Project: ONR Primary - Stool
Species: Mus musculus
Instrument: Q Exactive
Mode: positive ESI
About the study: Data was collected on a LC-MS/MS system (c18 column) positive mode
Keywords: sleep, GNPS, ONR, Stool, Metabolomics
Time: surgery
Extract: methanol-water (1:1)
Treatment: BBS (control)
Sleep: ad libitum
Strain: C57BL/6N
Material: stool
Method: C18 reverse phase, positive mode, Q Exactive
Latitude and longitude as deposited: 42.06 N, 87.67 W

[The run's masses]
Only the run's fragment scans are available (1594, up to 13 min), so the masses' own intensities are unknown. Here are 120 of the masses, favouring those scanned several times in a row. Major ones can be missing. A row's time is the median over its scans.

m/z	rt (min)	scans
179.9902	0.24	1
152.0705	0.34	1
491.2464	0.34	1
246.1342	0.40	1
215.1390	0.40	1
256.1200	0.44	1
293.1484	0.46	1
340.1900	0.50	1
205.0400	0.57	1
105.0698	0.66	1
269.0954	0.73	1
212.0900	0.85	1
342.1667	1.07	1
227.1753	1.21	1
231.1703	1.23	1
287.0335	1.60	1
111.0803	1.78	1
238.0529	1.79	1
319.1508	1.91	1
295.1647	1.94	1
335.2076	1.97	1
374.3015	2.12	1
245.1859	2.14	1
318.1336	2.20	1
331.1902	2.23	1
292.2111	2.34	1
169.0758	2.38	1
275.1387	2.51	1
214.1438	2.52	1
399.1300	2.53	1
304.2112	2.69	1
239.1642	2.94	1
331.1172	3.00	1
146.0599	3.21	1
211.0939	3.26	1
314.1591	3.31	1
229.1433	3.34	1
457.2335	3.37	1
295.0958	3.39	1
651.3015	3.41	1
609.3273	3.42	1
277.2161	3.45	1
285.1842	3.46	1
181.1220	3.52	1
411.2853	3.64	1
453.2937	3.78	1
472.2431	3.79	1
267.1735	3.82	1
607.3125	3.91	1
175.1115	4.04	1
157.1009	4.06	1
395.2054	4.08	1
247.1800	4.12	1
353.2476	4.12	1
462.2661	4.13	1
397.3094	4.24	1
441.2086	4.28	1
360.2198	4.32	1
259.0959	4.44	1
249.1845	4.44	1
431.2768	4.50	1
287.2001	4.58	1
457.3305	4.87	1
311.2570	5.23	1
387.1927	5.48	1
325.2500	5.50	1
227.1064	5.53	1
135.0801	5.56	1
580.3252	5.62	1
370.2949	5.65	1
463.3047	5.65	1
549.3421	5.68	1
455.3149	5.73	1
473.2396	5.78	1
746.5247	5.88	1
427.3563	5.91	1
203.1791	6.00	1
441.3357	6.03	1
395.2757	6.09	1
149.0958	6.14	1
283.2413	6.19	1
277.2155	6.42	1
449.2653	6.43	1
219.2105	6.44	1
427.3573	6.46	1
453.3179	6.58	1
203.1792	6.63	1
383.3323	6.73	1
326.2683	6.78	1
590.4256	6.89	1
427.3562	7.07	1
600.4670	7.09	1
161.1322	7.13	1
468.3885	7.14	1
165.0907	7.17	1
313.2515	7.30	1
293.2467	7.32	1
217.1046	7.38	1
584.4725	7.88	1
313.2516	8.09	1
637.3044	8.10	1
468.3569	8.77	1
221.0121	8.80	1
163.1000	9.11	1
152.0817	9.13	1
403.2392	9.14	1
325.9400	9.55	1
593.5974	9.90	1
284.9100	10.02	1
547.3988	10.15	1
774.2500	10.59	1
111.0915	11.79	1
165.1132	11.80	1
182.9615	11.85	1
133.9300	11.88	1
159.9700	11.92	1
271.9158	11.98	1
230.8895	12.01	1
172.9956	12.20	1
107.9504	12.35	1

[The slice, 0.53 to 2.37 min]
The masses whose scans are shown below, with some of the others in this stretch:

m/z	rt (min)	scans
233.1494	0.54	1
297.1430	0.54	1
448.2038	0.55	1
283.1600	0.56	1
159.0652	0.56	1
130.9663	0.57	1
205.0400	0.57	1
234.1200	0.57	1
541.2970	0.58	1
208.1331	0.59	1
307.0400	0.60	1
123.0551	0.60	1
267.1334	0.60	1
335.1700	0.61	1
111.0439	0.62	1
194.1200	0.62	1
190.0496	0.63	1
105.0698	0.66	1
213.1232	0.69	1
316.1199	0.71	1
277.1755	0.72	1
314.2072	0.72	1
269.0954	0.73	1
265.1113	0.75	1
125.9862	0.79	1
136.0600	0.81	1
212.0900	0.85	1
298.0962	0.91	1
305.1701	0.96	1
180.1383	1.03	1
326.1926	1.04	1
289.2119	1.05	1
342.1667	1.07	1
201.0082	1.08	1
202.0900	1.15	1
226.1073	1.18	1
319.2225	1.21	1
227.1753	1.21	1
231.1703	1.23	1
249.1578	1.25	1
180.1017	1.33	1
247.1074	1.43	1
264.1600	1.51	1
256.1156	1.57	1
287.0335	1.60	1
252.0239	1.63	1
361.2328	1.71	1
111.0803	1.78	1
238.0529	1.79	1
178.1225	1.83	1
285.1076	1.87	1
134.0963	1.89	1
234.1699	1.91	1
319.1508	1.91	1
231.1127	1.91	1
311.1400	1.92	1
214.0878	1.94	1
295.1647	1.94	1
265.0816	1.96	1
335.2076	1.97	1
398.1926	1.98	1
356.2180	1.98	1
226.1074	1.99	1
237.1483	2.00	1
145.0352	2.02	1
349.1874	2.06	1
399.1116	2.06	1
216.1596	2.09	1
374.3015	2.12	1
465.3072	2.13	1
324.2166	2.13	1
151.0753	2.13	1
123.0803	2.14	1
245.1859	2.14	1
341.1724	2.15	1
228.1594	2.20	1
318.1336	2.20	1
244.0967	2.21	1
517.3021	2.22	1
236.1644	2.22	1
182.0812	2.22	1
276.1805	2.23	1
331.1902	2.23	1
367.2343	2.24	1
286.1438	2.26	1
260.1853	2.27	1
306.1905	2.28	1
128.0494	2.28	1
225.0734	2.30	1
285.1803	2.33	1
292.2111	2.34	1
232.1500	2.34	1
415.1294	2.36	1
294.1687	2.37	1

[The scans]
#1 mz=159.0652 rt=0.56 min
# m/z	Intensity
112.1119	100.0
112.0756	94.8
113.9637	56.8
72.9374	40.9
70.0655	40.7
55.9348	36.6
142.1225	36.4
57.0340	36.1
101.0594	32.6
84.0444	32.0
Low-mass fragments fit 101.0594 C5H9O2+, 84.0444 C4H6NO+, 57.0340 C3H5O+.

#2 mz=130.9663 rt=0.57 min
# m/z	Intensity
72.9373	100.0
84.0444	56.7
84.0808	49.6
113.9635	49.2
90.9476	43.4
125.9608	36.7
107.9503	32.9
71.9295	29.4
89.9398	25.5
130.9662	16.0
Reads as inorganic or metal-containing ion.

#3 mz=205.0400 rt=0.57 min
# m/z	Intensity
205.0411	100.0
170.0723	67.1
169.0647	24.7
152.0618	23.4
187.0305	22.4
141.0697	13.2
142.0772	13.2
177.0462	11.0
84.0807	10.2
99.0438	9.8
Precursor loses H2O to 187.0305, CO to 177.0462. Low-mass fragments fit 141.0697 C11H9+.

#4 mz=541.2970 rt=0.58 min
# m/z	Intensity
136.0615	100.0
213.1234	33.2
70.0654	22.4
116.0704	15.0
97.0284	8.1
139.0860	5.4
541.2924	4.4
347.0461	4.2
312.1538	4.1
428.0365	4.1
Low-mass fragments fit 136.0615 C5H6N5+, 116.0704 C5H10NO2+, 97.0284 C5H5O2+, 70.0654 C4H8N+.

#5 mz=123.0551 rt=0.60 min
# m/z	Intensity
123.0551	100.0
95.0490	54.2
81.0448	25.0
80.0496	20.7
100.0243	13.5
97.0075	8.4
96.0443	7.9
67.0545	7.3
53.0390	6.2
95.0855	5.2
[M+H]+ of C6H6N2O, probably Nicotinamide, NC(=O)c1cccnc1.

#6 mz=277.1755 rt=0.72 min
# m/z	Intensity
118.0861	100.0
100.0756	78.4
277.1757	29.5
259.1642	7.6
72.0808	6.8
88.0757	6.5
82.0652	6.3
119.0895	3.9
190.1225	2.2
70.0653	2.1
Ion C12H25N2O5+, likely [M+H]+ of C12H24N2O5; structure open. Class: Carboxylic acids and derivatives.
Peaks: 277.1757 C12H25N2O5+ precursor; 259.1642 C12H23N2O4+ (loss of H2O); 118.0861 C5H12NO2+ (loss of C7H13NO3); 100.0756 C5H10NO+ (loss of C7H15NO4); 88.0757 C4H10NO+ (loss of C8H15NO4); 82.0652 C5H8N+ (loss of C7H17NO5); 72.0808 C4H10N+

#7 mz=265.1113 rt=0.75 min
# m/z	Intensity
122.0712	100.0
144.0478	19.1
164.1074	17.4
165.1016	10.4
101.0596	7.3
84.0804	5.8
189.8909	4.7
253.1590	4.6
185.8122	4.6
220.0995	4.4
The ion is C12H17N4OS+. Class: Diazines.
Peaks: 165.1016 C9H13N2O+ (loss of C3H4N2S); 164.1074 C10H14NO+ (loss of C2H3N3S); 144.0478 C6H10NOS+ (loss of C6H7N3); 122.0712 C6H8N3+ (loss of C6H9NOS); 84.0804 C5H10N+ (loss of C7H7N3OS)

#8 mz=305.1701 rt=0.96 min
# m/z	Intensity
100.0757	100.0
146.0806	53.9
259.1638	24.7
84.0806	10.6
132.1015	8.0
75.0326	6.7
Ion C13H25N2O6+, likely [M+H]+ of C13H24N2O6; structure open. Class: Carboxylic acids and derivatives.
Structure candidates for C13H24N2O6 [M+H]+, most likely first: 0.05 CCC(C)C(NC(=O)C(NC(C)C(=O)O)C(C)O)C(=O)O (in silico); 0.05 CCC(C)C(NC(=O)C(C)NC(C(=O)O)C(C)O)C(=O)O (in silico); 0.90 not listed
Peaks: 259.1638 C12H23N2O4+ (loss of CH2O2); 146.0806 C6H12NO3+ (loss of C7H13NO3); 132.1015 C6H14NO2+ (loss of C7H11NO4); 100.0757 C5H10NO+; 84.0806 C5H10N+

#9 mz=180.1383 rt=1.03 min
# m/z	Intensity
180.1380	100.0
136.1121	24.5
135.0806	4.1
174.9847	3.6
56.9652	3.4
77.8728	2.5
The ion is C11H18NO+.
Peaks: 180.1380 C11H18NO+ precursor; 136.1121 C9H14N+ (loss of C2H4O); 135.0806 C9H11O+ (loss of C2H7N)

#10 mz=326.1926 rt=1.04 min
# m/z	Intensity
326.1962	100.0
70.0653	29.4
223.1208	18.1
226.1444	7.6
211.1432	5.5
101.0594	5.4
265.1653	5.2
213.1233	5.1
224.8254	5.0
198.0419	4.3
Low-mass fragments fit 101.0594 C5H9O2+, 70.0653 C4H8N+.

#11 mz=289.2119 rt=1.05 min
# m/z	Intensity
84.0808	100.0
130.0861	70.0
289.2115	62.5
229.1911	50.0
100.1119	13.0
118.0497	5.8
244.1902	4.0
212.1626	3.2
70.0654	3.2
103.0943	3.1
Ion C14H29N2O4+, likely [M+H]+ of C14H28N2O4; structure open. Class: Carboxylic acids and derivatives.
Peaks: 289.2115 C14H29N2O4+ precursor; 229.1911 C12H25N2O2+ (loss of C2H4O2); 130.0861 C6H12NO2+ (loss of C8H17NO2); 118.0497 C4H8NO3+ (loss of C10H21NO); 100.1119 C6H14N+ (loss of C8H15NO4); 84.0808 C5H10N+

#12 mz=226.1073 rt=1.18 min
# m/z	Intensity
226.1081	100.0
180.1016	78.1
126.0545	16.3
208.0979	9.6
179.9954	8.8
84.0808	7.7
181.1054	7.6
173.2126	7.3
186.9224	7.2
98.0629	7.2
The ion is C11H16NO4+.
Structure candidates for C11H15NO4 [M+H]+, most likely first: 0.12 CC(C(=O)O)N1C(=O)C2CCCCC2C1=O; 0.06 Furoyl-leucine, CC(C)CC(NC(=O)c1ccco1)C(=O)O; 0.82 not listed
Peaks: 226.1081 C11H16NO4+ precursor; 180.1016 C10H14NO2+ (loss of CH2O2); 126.0545 C6H8NO2+ (loss of C5H8O2); 84.0808 C5H10N+ (loss of C6H6O4)

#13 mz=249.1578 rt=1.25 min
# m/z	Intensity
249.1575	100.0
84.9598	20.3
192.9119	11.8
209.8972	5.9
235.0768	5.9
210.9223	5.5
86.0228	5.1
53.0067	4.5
The ion is C12H22N2NaO2+. This ion alone may not settle the call.

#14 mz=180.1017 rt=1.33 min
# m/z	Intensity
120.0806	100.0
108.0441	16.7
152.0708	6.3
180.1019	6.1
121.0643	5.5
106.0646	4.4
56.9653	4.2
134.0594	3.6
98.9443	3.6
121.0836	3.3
Ion C10H14NO2+, likely [M+H]+ of C10H13NO2; structure open.
Structure candidates for C10H13NO2 [M+H]+, most likely first: 0.06 N-[4-(2-hydroxyethyl)phenyl]acetamide, CC(=O)Nc1ccc(CCO)cc1; 0.04 Methyl l-phenylalaninate, COC(=O)C(N)Cc1ccccc1; 0.90 not listed
Peaks: 180.1019 C10H14NO2+ precursor; 152.0708 C8H10NO2+ (loss of C2H4); 121.0643 C8H9O+ (loss of C2H5NO); 120.0806 C8H10N+ (loss of C2H4O2); 108.0441 C6H6NO+ (loss of C4H8O); 106.0646 C7H8N+ (loss of C3H6O2)

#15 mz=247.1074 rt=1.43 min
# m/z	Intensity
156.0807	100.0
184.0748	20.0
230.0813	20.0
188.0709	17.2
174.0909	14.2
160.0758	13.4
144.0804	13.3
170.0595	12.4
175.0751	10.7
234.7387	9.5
Ion C13H15N2O3+, likely [M+H]+ of C13H14N2O3; structure open.
Structure candidates for C13H14N2O3 [M+H]+, most likely first: 0.36 O=C(O)C1Cc2c([nH]c3ccccc23)C(CO)N1; 0.04 N-Acetyltryptophan, CC(=O)NC(Cc1c[nH]c2ccccc12)C(=O)O; 0.60 not listed
Peaks: 230.0813 C13H12NO3+ (loss of NH3); 188.0709 C11H10NO2+ (loss of C2H5NO); 184.0748 C12H10NO+ (loss of CH5NO2); 175.0751 C11H11O2+ (loss of C2H4N2O); 174.0909 C11H12NO+ (loss of C2H3NO2); 170.0595 C11H8NO+ (loss of C2H7NO2); 160.0758 C10H10NO+ (loss of C3H5NO2); 156.0807 C11H10N+ (loss of C2H5NO3); 144.0804 C10H10N+ (loss of C3H5NO3)

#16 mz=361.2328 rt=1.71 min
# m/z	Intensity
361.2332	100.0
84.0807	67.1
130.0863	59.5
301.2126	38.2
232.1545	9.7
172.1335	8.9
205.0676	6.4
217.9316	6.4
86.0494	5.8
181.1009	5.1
Ion C17H33N2O6+, likely [M+H]+ of C17H32N2O6; structure open. Class: Carboxylic acids and derivatives.
Peaks: 361.2332 C17H33N2O6+ precursor; 301.2126 C15H29N2O4+ (loss of C2H4O2); 232.1545 C11H22NO4+ (loss of C6H11NO2); 181.1009 C14H13+; 172.1335 C9H18NO2+ (loss of C8H15NO4); 130.0863 C6H12NO2+; 84.0807 C5H10N+

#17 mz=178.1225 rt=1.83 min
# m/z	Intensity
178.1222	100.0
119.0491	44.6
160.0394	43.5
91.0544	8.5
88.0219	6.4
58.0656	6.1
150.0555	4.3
The ion is C11H16NO+.
Structure candidates for C11H16NO [M]+, most likely first: 0.52 trimethyl(phenacyl)azanium, C[N+](C)(C)CC(=O)c1ccccc1; 0.48 not listed
Peaks: 178.1222 C11H16NO+ precursor; 119.0491 C8H7O+ (loss of C3H9N); 91.0544 C7H7+ (loss of C4H9NO); 58.0656 C3H8N+ (loss of C8H8O)

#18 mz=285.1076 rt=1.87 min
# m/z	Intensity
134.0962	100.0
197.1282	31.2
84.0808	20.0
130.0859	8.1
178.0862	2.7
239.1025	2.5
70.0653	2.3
C12H17N2O6+ fits the precursor's mass; [M+H]+ of C12H16N2O6. Structure not assigned.
Peaks: 197.1282 C10H17N2O2+ (loss of C2O4); 134.0962 C9H12N+ (loss of C3H5NO6); 130.0859 C6H12NO2+ (loss of C6H5NO4); 84.0808 C5H10N+

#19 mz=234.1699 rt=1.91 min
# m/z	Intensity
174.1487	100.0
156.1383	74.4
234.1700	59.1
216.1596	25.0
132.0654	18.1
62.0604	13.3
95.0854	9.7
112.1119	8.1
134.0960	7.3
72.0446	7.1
Ion C11H24NO4+, likely [M+H]+ of C11H23NO4; structure open.
Structure candidates for C11H23NO4 [M+H]+, most likely first: 0.10 CCCCCC(O)C(CC(=O)O)NCCO (in silico); 0.90 not listed
Peaks: 234.1700 C11H24NO4+ precursor; 216.1596 C11H22NO3+ (loss of H2O); 174.1487 C9H20NO2+ (loss of C2H4O2); 156.1383 C9H18NO+ (loss of C2H6O3); 134.0960 C9H12N+; 132.0654 C5H10NO3+ (loss of C6H14O); 112.1119 C7H14N+ (loss of C4H10O4); 95.0854 C7H11+; 72.0446 C3H6NO+ (loss of C8H18O3); 62.0604 C2H8NO+ (loss of C9H16O3)

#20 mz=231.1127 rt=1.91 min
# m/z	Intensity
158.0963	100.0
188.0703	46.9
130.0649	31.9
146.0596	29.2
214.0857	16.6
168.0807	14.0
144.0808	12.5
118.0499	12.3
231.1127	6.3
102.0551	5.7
Level 2: Tetrahydroharman-3-carboxylic acid | C13H14N2O2 | [M+H]+ | CC1NC(C(=O)O)Cc2c1[nH]c1ccccc21 Stereochemistry is not determined. Class: Alkaloids and derivatives > Harmala alkaloids.
Peaks: 231.1127 C13H15N2O2+ precursor; 214.0857 C13H12NO2+ (loss of NH3); 188.0703 C11H10NO2+ (loss of C2H5N); 168.0807 C12H10N+ (loss of CH5NO2); 158.0963 C11H12N+ (loss of C2H3NO2); 146.0596 C9H8NO+ (loss of C4H7NO); 144.0808 C10H10N+ (loss of C3H5NO2); 130.0649 C9H8N+ indolylmethyl (quinolinium); 102.0551 C4H8NO2+ (loss of C9H7N)

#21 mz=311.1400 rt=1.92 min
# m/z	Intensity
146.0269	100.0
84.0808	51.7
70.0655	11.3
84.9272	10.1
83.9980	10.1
Low-mass fragments fit 84.0808 C5H10N+, 70.0655 C4H8N+.

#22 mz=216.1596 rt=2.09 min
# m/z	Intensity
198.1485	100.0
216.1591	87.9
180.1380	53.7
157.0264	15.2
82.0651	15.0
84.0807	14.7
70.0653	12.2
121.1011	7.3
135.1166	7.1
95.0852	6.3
Ion C11H22NO3+, likely [M+H]+ of C11H21NO3; structure open.
Peaks: 216.1591 C11H22NO3+ precursor; 198.1485 C11H20NO2+ (loss of H2O); 180.1380 C11H18NO+ (loss of 2 H2O); 135.1166 C10H15+; 121.1011 C9H13+; 95.0852 C7H11+ (loss of C4H11NO3); 84.0807 C5H10N+ (loss of C6H12O3); 82.0651 C5H8N+ (loss of C6H14O3); 70.0653 C4H8N+ (loss of C7H14O3)

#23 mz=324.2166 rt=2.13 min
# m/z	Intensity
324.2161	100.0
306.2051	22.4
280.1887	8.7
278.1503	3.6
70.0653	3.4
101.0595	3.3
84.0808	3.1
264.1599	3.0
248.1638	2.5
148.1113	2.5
The ion is C18H30NO4+.
Peaks: 324.2161 C18H30NO4+ precursor; 306.2051 C18H28NO3+ (loss of H2O); 278.1503 C16H22O4+•; 264.1599 C15H22NO3+ (loss of C3H8O); 248.1638 C15H22NO2+ (loss of C3H8O2); 148.1113 C10H14N+ (loss of C8H16O4); 101.0595 C5H9O2+; 84.0808 C5H10N+; 70.0653 C4H8N+

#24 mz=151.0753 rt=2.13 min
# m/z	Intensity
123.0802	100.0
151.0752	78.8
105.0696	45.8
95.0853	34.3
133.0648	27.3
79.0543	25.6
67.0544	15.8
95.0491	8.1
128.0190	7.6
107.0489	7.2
The ion is C9H11O2+.
Structure candidates for C9H12O3 [M+H-H2O]+, most likely first: 0.12 4-(cyclopenten-1-yl)-4-oxobutanoic acid, O=C(O)CCC(=O)C1=CCCC1; 0.08 3-(4-oxocyclohex-2-en-1-yl)propanoic acid, O=C(O)CCC1C=CC(=O)CC1; 0.80 not listed
Peaks: 151.0752 C9H11O2+ precursor; 133.0648 C9H9O+ (loss of H2O); 123.0802 C8H11O+ (loss of CO); 107.0489 C7H7O+ (loss of C2H4O); 105.0696 C8H9+ (loss of CH2O2); 95.0853 C7H11+ (loss of C2O2); 95.0491 C6H7O+ (loss of C3H4O); 79.0543 C6H7+ (loss of C3H4O2); 67.0544 C5H7+ (loss of C4H4O2)

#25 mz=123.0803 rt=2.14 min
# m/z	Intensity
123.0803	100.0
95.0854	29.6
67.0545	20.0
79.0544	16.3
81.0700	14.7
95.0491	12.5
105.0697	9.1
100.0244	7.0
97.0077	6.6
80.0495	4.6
The ion is C8H11O+.
Peaks: 123.0803 C8H11O+ precursor; 105.0697 C8H9+ (loss of H2O); 95.0854 C7H11+ (loss of CO); 95.0491 C6H7O+ (loss of C2H4); 81.0700 C6H9+ (loss of C2H2O); 79.0544 C6H7+ (loss of C2H4O); 67.0545 C5H7+ (loss of C3H4O)

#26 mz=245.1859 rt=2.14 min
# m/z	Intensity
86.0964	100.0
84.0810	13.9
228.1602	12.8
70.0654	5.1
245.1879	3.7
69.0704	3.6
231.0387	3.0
[M+H]+ of C12H24N2O3; a weak lead is H-Leu-Ile-OH, CCC(C)C(NC(=O)C(N)CC(C)C)C(=O)O or something close to it. Class: Carboxylic acids and derivatives.
Peaks: 245.1879 C12H25N2O3+ precursor; 228.1602 C12H22NO3+ (loss of NH3); 86.0964 C5H12N+ (loss of C7H13NO3); 84.0810 C5H10N+ (loss of C7H15NO3); 70.0654 C4H8N+ (loss of C8H17NO3)

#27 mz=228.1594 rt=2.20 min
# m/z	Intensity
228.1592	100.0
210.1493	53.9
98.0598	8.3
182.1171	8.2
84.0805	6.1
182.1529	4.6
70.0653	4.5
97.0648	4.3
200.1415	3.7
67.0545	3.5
Elutes with scan 26, and the two masses fit one molecule, C12H24N2O3, as [M+H]+ there and [M+H-NH3]+ here. That would make the ion C12H22NO3+.
Peaks: 228.1592 C12H22NO3+ precursor; 210.1493 C12H20NO2+ (loss of H2O); 182.1529 C11H20NO+ (loss of CH2O2); 182.1171 C10H16NO2+ (loss of C2H6O); 98.0598 C5H8NO+ (loss of C7H14O2); 97.0648 C6H9O+ (loss of C6H13NO2); 84.0805 C5H10N+ (loss of C7H12O3); 70.0653 C4H8N+ (loss of C8H14O3); 67.0545 C5H7+ (loss of C7H15NO3)

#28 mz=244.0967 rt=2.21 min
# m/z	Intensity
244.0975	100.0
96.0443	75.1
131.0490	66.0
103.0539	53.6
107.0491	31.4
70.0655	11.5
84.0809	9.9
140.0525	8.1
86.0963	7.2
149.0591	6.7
The ion is C14H14NO3+.
Peaks: 244.0975 C14H14NO3+ precursor; 149.0591 C9H9O2+ (loss of C5H5NO); 131.0490 C9H7O+ (loss of C5H7NO2); 107.0491 C7H7O+ (loss of C7H7NO2); 103.0539 C8H7+ (loss of C6H7NO3); 96.0443 C5H6NO+ (loss of C9H8O2); 70.0655 C4H8N+ (loss of C10H6O3)

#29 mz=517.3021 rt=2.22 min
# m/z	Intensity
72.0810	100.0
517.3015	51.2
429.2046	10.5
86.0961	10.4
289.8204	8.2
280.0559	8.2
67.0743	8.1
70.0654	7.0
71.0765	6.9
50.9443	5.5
[M+NH4]+ of C28H33N7O2; a weak lead is osimertinib, C=CC(=O)Nc1cc(Nc2nccc(-c3cn(C)c4ccccc34)n2)c(OC)cc1N(C)CCN(C)C or something close to it.
Structure candidates for C28H33N7O2 [M+NH4]+, most likely first: 0.10 osimertinib, C=CC(=O)Nc1cc(Nc2nccc(-c3cn(C)c4ccccc34)n2)c(OC)cc1N(C)CCN(C)C; 0.90 not listed
Peaks: 517.3015 C28H37N8O2+ precursor; 429.2046 C24H25N6O2+ (loss of C4H12N2); 86.0961 C5H12N+; 72.0810 C4H10N+; 70.0654 C4H8N+

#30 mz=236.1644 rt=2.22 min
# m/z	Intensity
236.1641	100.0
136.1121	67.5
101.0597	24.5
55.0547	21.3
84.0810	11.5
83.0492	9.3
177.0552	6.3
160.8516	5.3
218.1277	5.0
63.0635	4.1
The ion is C14H22NO2+.
Peaks: 236.1641 C14H22NO2+ precursor; 136.1121 C9H14N+ (loss of C5H8O2); 101.0597 C5H9O2+ (loss of C9H13N); 84.0810 C5H10N+ (loss of C9H12O2); 83.0492 C5H7O+ (loss of C9H15NO); 55.0547 C4H7+ (loss of C10H15NO2)

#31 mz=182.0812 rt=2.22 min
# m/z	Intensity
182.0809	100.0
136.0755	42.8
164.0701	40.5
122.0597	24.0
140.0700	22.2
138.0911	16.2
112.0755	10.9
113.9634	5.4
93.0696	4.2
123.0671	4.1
Ion C9H12NO3+, likely [M+H]+ of C9H11NO3; structure open.
Peaks: 182.0809 C9H12NO3+ precursor; 164.0701 C9H10NO2+ (loss of H2O); 140.0700 C7H10NO2+ (loss of C2H2O); 138.0911 C8H12NO+ (loss of CO2); 136.0755 C8H10NO+ (loss of CH2O2); 122.0597 C7H8NO+ (loss of C2H4O2); 112.0755 C6H10NO+ (loss of C3H2O2); 93.0696 C7H9+ (loss of C2H3NO3)

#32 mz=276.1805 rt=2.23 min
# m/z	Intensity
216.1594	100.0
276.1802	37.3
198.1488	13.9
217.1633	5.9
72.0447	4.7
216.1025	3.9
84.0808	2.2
Ion C13H26NO5+, likely [M+H]+ of C13H25NO5; structure open.
Peaks: 276.1802 C13H26NO5+ precursor; 216.1594 C11H22NO3+ (loss of C2H4O2); 198.1488 C11H20NO2+ (loss of C2H6O3); 72.0447 C3H6NO+

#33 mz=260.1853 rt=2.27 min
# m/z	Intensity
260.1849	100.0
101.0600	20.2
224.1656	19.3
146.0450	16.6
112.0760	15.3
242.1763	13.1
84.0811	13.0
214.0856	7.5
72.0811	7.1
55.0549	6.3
The ion is C13H26NO4+.
Peaks: 260.1849 C13H26NO4+ precursor; 146.0450 C5H8NO4+ (loss of C8H18); 112.0760 C6H10NO+ (loss of C7H16O3); 101.0600 C5H9O2+ (loss of C8H17NO2); 84.0811 C5H10N+ (loss of C8H16O4); 72.0811 C4H10N+ (loss of C9H16O4); 55.0549 C4H7+

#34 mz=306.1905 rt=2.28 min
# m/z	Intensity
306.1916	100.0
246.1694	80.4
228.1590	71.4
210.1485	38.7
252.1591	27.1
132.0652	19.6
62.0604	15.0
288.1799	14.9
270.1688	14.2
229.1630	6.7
Ion C14H28NO6+, likely [M+H]+ of C14H27NO6; structure open.
Peaks: 306.1916 C14H28NO6+ precursor; 288.1799 C14H26NO5+ (loss of H2O); 270.1688 C14H24NO4+ (loss of 2 H2O); 252.1591 C14H22NO3+ (loss of 3 H2O); 246.1694 C12H24NO4+ (loss of C2H4O2); 228.1590 C12H22NO3+ (loss of C2H6O3); 210.1485 C12H20NO2+; 132.0652 C5H10NO3+ (loss of C9H18O3); 62.0604 C2H8NO+

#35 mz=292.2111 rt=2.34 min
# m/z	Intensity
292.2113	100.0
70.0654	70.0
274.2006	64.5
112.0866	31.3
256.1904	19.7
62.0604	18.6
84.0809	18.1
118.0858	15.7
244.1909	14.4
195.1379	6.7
Ion C14H30NO5+, likely [M+H]+ of C14H29NO5; structure open.
Peaks: 292.2113 C14H30NO5+ precursor; 274.2006 C14H28NO4+ (loss of H2O); 256.1904 C14H26NO3+ (loss of 2 H2O); 244.1909 C13H26NO3+ (loss of CH4O2); 195.1379 C12H19O2+; 118.0858 C5H12NO2+ (loss of C9H18O3); 84.0809 C5H10N+; 70.0654 C4H8N+; 62.0604 C2H8NO+

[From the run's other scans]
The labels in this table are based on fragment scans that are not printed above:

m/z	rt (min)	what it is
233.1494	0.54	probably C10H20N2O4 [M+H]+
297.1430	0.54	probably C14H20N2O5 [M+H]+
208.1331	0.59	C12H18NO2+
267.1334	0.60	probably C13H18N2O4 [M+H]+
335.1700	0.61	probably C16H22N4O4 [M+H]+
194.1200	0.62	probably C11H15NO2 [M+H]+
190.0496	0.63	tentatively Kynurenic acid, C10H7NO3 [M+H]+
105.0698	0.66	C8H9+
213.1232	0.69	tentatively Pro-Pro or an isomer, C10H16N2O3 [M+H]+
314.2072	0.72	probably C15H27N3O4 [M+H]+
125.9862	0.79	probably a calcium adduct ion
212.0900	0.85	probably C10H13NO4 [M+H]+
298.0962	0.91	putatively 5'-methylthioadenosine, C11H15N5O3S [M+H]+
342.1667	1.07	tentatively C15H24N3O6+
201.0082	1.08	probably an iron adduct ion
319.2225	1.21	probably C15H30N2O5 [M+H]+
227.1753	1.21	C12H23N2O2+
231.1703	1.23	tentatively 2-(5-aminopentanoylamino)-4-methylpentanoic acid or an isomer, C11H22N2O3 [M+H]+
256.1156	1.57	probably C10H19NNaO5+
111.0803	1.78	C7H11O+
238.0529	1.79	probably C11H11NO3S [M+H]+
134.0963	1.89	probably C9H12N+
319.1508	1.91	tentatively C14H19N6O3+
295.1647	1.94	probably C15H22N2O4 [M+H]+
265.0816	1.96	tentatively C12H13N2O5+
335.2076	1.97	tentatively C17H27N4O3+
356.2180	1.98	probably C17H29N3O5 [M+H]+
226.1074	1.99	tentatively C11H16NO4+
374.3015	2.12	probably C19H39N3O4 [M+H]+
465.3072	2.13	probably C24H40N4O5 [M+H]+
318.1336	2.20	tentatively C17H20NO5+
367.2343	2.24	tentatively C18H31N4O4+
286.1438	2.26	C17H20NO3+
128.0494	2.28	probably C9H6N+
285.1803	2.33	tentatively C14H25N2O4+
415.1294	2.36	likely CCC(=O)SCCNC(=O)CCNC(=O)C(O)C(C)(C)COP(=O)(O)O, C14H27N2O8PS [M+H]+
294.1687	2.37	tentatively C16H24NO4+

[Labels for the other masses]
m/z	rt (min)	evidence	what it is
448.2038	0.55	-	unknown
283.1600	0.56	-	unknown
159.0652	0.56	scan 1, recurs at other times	unknown (perhaps background, or a peak's tail)
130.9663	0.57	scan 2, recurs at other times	probably an inorganic or metal-containing ion (perhaps background, or a peak's tail)
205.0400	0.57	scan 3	unknown
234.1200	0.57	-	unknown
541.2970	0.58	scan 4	unknown
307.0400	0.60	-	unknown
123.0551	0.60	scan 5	likely Nicotinamide, C6H6N2O [M+H]+
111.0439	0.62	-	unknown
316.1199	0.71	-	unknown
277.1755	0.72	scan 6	probably C12H24N2O5 [M+H]+
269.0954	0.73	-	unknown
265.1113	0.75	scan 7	C12H17N4OS+
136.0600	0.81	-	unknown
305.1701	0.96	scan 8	probably C13H24N2O6 [M+H]+
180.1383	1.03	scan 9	C11H18NO+
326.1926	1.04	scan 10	unknown
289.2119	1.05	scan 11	probably C14H28N2O4 [M+H]+
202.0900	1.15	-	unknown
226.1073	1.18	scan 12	C11H16NO4+
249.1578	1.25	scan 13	probably C12H22N2NaO2+
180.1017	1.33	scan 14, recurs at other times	probably C10H13NO2 [M+H]+ (perhaps background, or a peak's tail)
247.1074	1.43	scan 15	probably C13H14N2O3 [M+H]+
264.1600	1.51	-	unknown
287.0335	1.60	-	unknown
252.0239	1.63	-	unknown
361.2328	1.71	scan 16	probably C17H32N2O6 [M+H]+
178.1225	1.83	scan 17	C11H16NO+
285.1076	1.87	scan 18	probably C12H16N2O6 [M+H]+
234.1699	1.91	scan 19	probably C11H23NO4 [M+H]+
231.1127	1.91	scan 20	putatively Tetrahydroharman-3-carboxylic acid, C13H14N2O2 [M+H]+
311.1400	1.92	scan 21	unknown
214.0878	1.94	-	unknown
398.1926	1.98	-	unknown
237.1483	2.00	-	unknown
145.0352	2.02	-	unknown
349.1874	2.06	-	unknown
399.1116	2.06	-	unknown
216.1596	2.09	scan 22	probably C11H21NO3 [M+H]+
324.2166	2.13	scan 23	C18H30NO4+
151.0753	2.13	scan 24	C9H11O2+
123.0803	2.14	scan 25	C8H11O+
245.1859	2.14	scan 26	tentatively H-Leu-Ile-OH or an isomer, C12H24N2O3 [M+H]+
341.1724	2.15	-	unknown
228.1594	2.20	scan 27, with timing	probably [M+H-NH3]+ of the molecule that gives 245.1859 (tentatively H-Leu-Ile-OH or an isomer)
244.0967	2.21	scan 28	C14H14NO3+
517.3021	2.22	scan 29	tentatively osimertinib or an isomer, C28H33N7O2 [M+NH4]+
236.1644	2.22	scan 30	C14H22NO2+
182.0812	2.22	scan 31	probably C9H11NO3 [M+H]+
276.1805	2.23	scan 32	probably C13H25NO5 [M+H]+
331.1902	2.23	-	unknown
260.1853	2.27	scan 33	C13H26NO4+
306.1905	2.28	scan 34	probably C14H27NO6 [M+H]+
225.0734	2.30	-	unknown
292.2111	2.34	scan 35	probably C14H29NO5 [M+H]+
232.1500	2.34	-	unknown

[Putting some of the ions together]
- At 2.14 min, 2 masses probably come from one molecule, tentatively H-Leu-Ile-OH or an isomer (C12H24N2O3): 245.1859 [M+H]+ and 228.1594 [M+H-NH3]+.